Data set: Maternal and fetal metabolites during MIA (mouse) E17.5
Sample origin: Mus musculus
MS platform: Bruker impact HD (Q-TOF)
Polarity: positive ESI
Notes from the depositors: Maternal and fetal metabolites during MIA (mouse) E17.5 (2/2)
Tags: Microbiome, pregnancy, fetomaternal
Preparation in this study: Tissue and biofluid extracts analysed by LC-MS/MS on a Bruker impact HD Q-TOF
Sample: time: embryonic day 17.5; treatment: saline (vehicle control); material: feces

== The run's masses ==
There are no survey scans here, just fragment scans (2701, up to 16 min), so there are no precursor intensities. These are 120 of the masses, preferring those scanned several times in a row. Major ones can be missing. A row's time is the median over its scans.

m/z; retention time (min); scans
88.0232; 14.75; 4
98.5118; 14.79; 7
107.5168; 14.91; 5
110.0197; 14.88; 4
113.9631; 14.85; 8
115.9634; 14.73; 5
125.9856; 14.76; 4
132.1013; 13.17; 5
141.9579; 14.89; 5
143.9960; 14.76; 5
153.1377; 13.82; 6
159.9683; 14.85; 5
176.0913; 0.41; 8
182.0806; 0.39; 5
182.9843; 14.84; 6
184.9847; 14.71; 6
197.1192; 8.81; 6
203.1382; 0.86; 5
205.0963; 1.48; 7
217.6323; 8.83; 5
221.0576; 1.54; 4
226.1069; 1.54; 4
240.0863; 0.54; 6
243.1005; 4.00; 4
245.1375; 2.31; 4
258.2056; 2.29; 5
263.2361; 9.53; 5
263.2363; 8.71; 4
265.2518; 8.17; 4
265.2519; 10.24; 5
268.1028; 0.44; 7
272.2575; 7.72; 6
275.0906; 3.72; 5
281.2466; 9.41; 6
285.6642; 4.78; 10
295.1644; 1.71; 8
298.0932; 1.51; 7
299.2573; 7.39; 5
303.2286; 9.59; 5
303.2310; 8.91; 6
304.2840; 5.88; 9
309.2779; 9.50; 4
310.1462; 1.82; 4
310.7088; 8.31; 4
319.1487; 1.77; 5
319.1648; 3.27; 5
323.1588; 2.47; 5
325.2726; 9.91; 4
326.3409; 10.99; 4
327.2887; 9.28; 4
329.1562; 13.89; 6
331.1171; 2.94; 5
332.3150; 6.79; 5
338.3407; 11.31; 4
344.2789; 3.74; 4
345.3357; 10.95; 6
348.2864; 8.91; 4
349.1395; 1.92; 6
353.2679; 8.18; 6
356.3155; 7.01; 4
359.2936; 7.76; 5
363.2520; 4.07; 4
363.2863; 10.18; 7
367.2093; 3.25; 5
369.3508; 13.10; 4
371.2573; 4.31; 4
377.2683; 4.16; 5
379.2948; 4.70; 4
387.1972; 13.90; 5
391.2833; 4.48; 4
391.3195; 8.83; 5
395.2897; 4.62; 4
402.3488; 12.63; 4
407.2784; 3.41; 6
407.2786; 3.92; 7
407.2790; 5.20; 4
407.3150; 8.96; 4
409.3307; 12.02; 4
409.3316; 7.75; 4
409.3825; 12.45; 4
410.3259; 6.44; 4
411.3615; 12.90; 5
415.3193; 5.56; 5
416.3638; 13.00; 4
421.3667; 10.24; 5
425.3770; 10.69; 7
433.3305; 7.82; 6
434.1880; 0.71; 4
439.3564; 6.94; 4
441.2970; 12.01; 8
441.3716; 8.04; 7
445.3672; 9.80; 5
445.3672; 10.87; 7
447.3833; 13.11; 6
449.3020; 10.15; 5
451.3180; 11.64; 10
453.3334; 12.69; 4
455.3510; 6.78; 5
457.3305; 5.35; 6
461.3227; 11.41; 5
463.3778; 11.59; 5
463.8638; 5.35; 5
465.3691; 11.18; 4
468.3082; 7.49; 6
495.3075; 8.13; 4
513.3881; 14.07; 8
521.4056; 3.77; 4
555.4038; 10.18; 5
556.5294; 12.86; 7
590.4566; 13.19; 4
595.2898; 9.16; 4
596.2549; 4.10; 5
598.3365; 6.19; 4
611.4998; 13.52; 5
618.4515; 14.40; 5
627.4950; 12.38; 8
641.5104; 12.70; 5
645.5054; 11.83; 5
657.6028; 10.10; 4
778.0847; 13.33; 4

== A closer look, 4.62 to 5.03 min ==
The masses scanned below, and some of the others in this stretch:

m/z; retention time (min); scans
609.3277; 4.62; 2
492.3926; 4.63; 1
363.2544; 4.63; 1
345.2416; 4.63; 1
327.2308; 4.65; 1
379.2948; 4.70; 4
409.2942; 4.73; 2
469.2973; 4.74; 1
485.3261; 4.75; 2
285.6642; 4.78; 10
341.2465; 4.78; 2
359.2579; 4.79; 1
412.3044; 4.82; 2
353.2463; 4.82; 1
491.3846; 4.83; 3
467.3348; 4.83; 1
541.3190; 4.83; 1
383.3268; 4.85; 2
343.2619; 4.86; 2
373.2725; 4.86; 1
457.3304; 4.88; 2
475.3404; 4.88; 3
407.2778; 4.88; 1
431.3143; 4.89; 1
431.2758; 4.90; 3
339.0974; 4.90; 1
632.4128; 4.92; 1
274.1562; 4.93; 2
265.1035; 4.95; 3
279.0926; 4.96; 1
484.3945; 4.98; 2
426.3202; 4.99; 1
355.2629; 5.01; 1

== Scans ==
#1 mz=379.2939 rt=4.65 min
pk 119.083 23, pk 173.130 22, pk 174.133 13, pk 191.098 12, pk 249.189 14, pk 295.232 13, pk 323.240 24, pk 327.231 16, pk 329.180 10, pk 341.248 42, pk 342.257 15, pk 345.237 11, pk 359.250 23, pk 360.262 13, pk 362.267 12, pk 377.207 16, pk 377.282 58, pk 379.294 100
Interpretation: Tentative composition C22H39N2O3+. A better scan would help confirm this. Some main peaks are unassigned, so the spectrum may be mixed.

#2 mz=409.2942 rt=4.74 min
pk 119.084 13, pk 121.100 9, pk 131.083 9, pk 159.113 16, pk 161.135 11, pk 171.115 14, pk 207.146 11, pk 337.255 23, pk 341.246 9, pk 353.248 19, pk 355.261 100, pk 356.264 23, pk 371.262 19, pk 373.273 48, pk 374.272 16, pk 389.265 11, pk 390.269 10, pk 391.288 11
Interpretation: Tentative composition C24H41O5+. Another ion of the same compound would help confirm this. Confidence 0.72.
Fragment ions:
- m/z 119.084 C9H11+
- m/z 121.100 C9H13+
- m/z 171.115 C13H15+
- m/z 341.246 C23H33O2+
- m/z 355.261 C24H35O2+
- m/z 373.273 C24H37O3+

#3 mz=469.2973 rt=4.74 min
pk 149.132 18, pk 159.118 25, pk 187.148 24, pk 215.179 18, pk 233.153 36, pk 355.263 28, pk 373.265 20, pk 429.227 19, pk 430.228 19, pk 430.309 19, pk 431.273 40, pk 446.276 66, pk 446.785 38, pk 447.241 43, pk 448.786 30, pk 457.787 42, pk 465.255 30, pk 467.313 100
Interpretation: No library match. Formula: undetermined. Low-mass fragments fit 149.132 C11H17+.

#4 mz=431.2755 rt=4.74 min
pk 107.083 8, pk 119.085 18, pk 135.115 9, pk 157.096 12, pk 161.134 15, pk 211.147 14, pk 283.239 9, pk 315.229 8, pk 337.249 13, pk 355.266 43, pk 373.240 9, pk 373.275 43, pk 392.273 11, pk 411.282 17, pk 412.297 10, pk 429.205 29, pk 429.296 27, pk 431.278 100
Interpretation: Tentative composition C24H40NaO5+.

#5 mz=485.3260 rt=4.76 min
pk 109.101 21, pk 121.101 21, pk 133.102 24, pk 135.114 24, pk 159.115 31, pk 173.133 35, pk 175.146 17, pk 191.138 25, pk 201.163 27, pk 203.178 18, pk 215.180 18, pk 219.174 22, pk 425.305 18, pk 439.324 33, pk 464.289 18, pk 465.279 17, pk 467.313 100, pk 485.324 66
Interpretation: Composition C30H45O5+; not identified further.

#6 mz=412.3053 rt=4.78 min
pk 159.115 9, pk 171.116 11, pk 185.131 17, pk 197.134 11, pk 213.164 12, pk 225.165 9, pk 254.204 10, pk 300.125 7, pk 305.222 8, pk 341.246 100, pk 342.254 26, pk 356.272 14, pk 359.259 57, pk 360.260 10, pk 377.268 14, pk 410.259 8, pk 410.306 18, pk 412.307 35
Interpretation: Composition C23H42NO5+; not identified further. Confidence 0.98. Class: Steroids and steroid derivatives.
Ranked candidates for C23H38O5 [M+NH4]+:
- Norcholic acid, CC(CC(=O)O)C1CCC2C3C(O)CC4CC(O)CCC4(C)C3CC(O)C12C: 14%
- CC(CCC(=O)O)C1CCC2C3C(O)CC4CC(O)CCC4C3CC(O)C12C: 9%
- CC12CCC(O)CC1CC(O)C1C2CC(O)C2(C)C(CCCC(=O)O)CCC12: 7%
- CC1(C2CCC3C4C(O)CC5CC(O)CCC5(C)C4CC(O)C32C)OCCO1: 4%
- CC(CCC(=O)O)C1CCC2C3CCC4CC(O)CCC4(C)C3CC(O)C12O: 3%
- none of these: 63%
Fragment ions:
- m/z 171.116 C13H15+
- m/z 185.131 C14H17+
- m/z 213.164 C16H21+
- m/z 341.246 C23H33O2+
- m/z 342.254 C23H34O2+•
- m/z 359.259 C23H35O3+
- m/z 377.268 C23H37O4+
- m/z 412.307 C23H42NO5+ (precursor)

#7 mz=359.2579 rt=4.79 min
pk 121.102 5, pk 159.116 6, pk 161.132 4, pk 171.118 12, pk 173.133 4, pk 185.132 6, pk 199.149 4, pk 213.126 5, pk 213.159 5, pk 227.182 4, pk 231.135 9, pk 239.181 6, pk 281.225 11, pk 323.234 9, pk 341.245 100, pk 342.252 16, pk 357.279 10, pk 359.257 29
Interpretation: Composition C23H35O3+; not identified further. Confidence 0.99. Class: Steroids and steroid derivatives.
Fragment ions:
- m/z 121.102 C9H13+
- m/z 159.116 C12H15+
- m/z 161.132 C12H17+
- m/z 173.133 C13H17+
- m/z 185.132 C14H17+
- m/z 199.149 C15H19+
- m/z 213.126 C15H17O+
- m/z 281.225 C21H29+
- m/z 323.234 C23H31O+
- m/z 341.245 C23H33O2+
- m/z 342.252 C23H34O2+•
- m/z 359.257 C23H35O3+ (precursor)

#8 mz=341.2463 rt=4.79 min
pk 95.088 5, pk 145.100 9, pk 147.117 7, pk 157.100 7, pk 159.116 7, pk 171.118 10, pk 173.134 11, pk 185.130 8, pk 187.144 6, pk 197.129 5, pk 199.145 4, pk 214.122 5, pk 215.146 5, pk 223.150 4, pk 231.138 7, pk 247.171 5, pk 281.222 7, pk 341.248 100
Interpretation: Composition C23H33O2+; not identified further.

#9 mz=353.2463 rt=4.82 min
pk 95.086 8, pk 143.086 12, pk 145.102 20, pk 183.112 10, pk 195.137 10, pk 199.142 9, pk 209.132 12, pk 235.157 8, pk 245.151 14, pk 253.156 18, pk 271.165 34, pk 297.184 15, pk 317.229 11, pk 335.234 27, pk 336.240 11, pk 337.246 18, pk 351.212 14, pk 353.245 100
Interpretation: Tentative composition C24H33O2+.

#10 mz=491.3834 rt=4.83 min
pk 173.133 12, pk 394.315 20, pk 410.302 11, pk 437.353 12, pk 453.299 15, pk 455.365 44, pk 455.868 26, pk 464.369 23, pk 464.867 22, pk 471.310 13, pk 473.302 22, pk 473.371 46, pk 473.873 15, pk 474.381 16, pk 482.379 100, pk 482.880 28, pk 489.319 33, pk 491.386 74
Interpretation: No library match. Formula: undetermined. Neutral losses: H2O to 473.371, HCN to 464.369, 3 H2O to 437.353. Low-mass fragments fit 173.133 C13H17+.

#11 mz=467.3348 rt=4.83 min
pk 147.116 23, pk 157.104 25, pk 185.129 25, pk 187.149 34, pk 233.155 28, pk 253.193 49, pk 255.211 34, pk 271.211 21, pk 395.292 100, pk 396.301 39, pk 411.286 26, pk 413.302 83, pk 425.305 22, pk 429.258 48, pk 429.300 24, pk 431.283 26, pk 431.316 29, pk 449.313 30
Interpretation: Composition C27H47O6+; not identified further.

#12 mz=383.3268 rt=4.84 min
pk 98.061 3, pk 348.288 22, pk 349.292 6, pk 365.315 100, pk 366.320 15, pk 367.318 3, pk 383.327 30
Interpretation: Likely formula C22H42N2O3 ([M+H]+, ion C22H43N2O3+). Confidence 0.97.
Fragment ions:
- m/z 348.288 C22H38NO2+
- m/z 365.315 C22H41N2O2+
- m/z 383.327 C22H43N2O3+ (precursor)

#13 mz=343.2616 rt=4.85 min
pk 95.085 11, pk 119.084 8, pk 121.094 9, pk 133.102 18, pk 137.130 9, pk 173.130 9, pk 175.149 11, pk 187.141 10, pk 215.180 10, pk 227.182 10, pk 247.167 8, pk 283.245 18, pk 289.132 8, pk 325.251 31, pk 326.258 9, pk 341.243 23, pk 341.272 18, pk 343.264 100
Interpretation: Composition C23H35O2+; not identified further.

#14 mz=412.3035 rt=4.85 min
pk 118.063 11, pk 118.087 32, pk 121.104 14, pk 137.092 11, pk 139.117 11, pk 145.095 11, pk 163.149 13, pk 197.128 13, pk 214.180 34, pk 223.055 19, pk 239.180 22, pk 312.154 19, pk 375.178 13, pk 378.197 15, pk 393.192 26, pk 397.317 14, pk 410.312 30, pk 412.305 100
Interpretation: Tentative composition C23H42NO5+. A better scan would help confirm this.

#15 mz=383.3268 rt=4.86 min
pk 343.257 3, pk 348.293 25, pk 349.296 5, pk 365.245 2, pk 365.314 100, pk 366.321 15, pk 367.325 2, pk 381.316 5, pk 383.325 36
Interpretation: Likely formula C22H42N2O3 ([M+H]+, ion C22H43N2O3+). Confidence 0.96.
Fragment ions:
- m/z 365.314 C22H41N2O2+
- m/z 383.325 C22H43N2O3+ (precursor)

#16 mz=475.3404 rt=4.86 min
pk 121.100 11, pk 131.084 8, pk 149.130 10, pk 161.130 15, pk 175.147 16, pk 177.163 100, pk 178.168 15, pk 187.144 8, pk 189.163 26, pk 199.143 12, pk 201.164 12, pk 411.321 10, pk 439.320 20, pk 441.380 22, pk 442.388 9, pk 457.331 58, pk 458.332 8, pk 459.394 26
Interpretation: Likely formula C29H46O5 ([M+H]+, ion C29H47O5+). Confidence 0.90.
Fragment ions:
- m/z 121.100 C9H13+
- m/z 175.147 C13H19+
- m/z 177.163 C13H21+
- m/z 189.163 C14H21+
- m/z 201.164 C15H21+
- m/z 411.321 C28H43O2+
- m/z 439.320 C29H43O3+
- m/z 457.331 C29H45O4+

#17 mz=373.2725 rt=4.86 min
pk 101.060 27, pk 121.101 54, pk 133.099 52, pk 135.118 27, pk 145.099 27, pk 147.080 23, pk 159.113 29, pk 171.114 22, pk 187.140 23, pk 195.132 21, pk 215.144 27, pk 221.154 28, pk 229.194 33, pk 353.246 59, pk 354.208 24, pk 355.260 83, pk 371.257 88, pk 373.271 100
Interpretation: Composition C24H37O3+; not identified further.

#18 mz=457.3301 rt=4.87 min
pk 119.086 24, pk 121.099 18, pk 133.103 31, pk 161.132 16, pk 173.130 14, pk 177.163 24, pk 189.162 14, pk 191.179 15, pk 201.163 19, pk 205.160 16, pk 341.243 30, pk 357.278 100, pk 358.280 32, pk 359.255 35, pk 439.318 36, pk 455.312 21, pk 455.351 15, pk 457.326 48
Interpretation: Elutes with scan 16, and together they fit one molecule, C29H46O5, as [M+H]+ there and [M+H-H2O]+ here. So this ion is probably C29H45O4+.

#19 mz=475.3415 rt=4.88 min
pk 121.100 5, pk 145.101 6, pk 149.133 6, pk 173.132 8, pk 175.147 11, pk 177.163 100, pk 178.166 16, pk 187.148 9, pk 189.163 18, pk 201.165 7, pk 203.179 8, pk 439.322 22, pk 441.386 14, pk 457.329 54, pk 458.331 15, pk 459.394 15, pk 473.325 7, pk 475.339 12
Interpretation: Composition C29H47O5+; not identified further. Confidence 1.00.
Fragment ions:
- m/z 121.100 C9H13+
- m/z 145.101 C11H13+
- m/z 149.133 C11H17+
- m/z 173.132 C13H17+
- m/z 175.147 C13H19+
- m/z 177.163 C13H21+
- m/z 187.148 C14H19+
- m/z 189.163 C14H21+
- m/z 203.179 C15H23+
- m/z 439.322 C29H43O3+
- m/z 457.329 C29H45O4+
- m/z 475.339 C29H47O5+ (precursor)

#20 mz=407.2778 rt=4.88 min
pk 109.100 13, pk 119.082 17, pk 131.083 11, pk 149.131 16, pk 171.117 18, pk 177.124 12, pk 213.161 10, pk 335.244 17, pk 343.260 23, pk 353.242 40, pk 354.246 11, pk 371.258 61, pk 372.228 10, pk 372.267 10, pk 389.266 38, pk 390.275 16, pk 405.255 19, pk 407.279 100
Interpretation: Composition C24H39O5+; not identified further.

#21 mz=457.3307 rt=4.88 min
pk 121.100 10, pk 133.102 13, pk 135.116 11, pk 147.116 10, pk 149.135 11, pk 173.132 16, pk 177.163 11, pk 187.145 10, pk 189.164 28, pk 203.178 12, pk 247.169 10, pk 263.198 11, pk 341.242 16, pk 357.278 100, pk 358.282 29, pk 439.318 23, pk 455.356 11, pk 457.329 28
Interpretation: Elutes with scan 16, and the two masses fit one molecule, C29H46O5, as [M+H]+ there and [M+H-H2O]+ here. That would make the ion C29H45O4+.
Fragment ions:
- m/z 121.100 C9H13+
- m/z 135.116 C10H15+
- m/z 147.116 C11H15+
- m/z 173.132 C13H17+
- m/z 177.163 C13H21+
- m/z 189.164 C14H21+
- m/z 203.178 C15H23+
- m/z 247.169 C16H23O2+
- m/z 263.198 C17H27O2+
- m/z 357.278 C24H37O2+
- m/z 439.318 C29H43O3+
- m/z 457.329 C29H45O4+ (precursor)

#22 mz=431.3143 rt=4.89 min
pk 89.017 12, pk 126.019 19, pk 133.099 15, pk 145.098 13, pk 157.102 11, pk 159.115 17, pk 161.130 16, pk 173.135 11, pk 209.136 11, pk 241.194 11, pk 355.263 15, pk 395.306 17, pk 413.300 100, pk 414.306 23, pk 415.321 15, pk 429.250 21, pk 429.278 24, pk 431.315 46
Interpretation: Composition C27H43O4+; not identified further.

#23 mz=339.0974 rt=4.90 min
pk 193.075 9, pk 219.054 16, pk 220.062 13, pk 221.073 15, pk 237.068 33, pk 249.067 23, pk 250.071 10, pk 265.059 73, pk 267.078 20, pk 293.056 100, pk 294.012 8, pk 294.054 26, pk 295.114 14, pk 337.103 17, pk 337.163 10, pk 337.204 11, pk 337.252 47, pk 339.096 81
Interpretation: Tentative composition C18H15N2O5+.

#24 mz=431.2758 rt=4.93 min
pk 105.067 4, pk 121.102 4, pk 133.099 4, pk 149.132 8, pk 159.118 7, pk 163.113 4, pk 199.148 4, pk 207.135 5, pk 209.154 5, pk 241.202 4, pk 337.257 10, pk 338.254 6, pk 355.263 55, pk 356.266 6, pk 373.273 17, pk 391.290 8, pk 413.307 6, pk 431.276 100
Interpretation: Composition C24H40NaO5+; not identified further. Confidence 0.98.
Fragment ions:
- m/z 149.132 C11H17+
- m/z 199.148 C15H19+
- m/z 207.135 C11H20NaO2+
- m/z 209.154 C13H21O2+
- m/z 338.254 C22H35NaO+•
- m/z 355.263 C24H35O2+
- m/z 373.273 C24H37O3+
- m/z 431.276 C24H40NaO5+ (precursor)

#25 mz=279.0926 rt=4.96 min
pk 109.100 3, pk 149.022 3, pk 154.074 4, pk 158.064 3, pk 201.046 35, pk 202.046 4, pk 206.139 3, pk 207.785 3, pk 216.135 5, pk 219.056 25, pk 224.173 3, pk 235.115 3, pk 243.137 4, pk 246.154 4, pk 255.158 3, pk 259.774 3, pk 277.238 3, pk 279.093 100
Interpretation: [M+H]+ of C18H15OP; best candidate, uncertain: Triphenylphosphine oxide, O=P(c1ccccc1)(c1ccccc1)c1ccccc1.

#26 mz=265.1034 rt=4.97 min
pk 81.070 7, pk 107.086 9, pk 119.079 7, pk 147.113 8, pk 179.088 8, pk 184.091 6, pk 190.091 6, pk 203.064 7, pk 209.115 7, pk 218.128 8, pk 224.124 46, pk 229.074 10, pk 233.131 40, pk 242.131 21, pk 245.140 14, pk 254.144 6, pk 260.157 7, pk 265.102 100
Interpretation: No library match. Formula: undetermined. Low-mass fragments fit 81.070 C6H9+.

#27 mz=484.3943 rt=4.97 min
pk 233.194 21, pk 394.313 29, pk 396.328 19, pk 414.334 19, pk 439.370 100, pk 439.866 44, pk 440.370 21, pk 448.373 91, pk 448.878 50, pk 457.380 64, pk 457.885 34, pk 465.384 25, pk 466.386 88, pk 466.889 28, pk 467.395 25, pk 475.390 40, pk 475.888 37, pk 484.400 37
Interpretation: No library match. Formula: undetermined. Neutral losses: HCN to 457.380, 2 H2O to 448.373, CH3NO to 439.370.

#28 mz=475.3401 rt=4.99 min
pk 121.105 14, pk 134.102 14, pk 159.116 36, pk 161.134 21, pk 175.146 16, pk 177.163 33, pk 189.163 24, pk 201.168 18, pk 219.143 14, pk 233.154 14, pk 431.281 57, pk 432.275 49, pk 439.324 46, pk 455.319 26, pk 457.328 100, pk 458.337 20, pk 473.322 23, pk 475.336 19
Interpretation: Likely formula C29H46O5 ([M+H]+, ion C29H47O5+).

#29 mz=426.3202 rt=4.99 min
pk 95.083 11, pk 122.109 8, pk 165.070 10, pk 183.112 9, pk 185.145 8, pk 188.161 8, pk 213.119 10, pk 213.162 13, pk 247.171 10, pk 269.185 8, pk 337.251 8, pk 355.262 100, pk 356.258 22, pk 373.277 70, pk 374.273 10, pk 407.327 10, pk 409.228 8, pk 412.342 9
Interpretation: Composition C24H44NO5+; not identified further. Confidence 1.00. Class: Steroids and steroid derivatives.
Fragment ions:
- m/z 213.162 C16H21+
- m/z 337.251 C24H33O+
- m/z 355.262 C24H35O2+
- m/z 356.258 C23H34NO2+

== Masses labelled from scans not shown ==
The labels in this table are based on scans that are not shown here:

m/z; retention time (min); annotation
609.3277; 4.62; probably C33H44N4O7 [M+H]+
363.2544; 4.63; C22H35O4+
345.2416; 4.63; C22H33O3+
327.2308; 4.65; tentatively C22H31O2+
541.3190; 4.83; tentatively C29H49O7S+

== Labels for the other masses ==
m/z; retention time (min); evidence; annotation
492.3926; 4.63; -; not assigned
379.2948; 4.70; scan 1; tentatively C22H39N2O3+ (the spectrum may be mixed)
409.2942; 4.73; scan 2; tentatively C24H41O5+
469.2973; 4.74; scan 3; not assigned
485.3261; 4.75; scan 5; probably C30H45O5+
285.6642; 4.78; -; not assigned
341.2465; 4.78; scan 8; probably C23H33O2+
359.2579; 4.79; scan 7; C23H35O3+
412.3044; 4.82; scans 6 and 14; C23H42NO5+
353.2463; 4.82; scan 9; tentatively C24H33O2+
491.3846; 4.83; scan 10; not assigned
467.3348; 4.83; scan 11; probably C27H47O6+
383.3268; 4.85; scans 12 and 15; probably C22H42N2O3 [M+H]+
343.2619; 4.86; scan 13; probably C23H35O2+
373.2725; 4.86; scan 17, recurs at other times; probably C24H37O3+ (perhaps background, or a peak's tail)
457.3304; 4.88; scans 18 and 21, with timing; probably [M+H-H2O]+ of the molecule that gives 475.3404 (C29H46O5)
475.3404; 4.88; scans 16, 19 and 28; probably C29H46O5 [M+H]+
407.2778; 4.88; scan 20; probably C24H39O5+
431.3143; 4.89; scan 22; probably C27H43O4+
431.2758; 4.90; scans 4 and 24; tentatively C24H40NaO5+
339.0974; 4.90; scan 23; tentatively C18H15N2O5+
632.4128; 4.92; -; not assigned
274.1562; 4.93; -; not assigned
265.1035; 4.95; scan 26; not assigned
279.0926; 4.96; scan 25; tentatively Triphenylphosphine oxide, C18H15OP [M+H]+, usually a lab contaminant
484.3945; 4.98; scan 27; not assigned
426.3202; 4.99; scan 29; C24H44NO5+
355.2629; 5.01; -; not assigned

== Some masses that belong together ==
- At 4.88 min, 2 masses probably come from one molecule, C29H46O5: 475.3404 [M+H]+ and 457.3304 [M+H-H2O]+.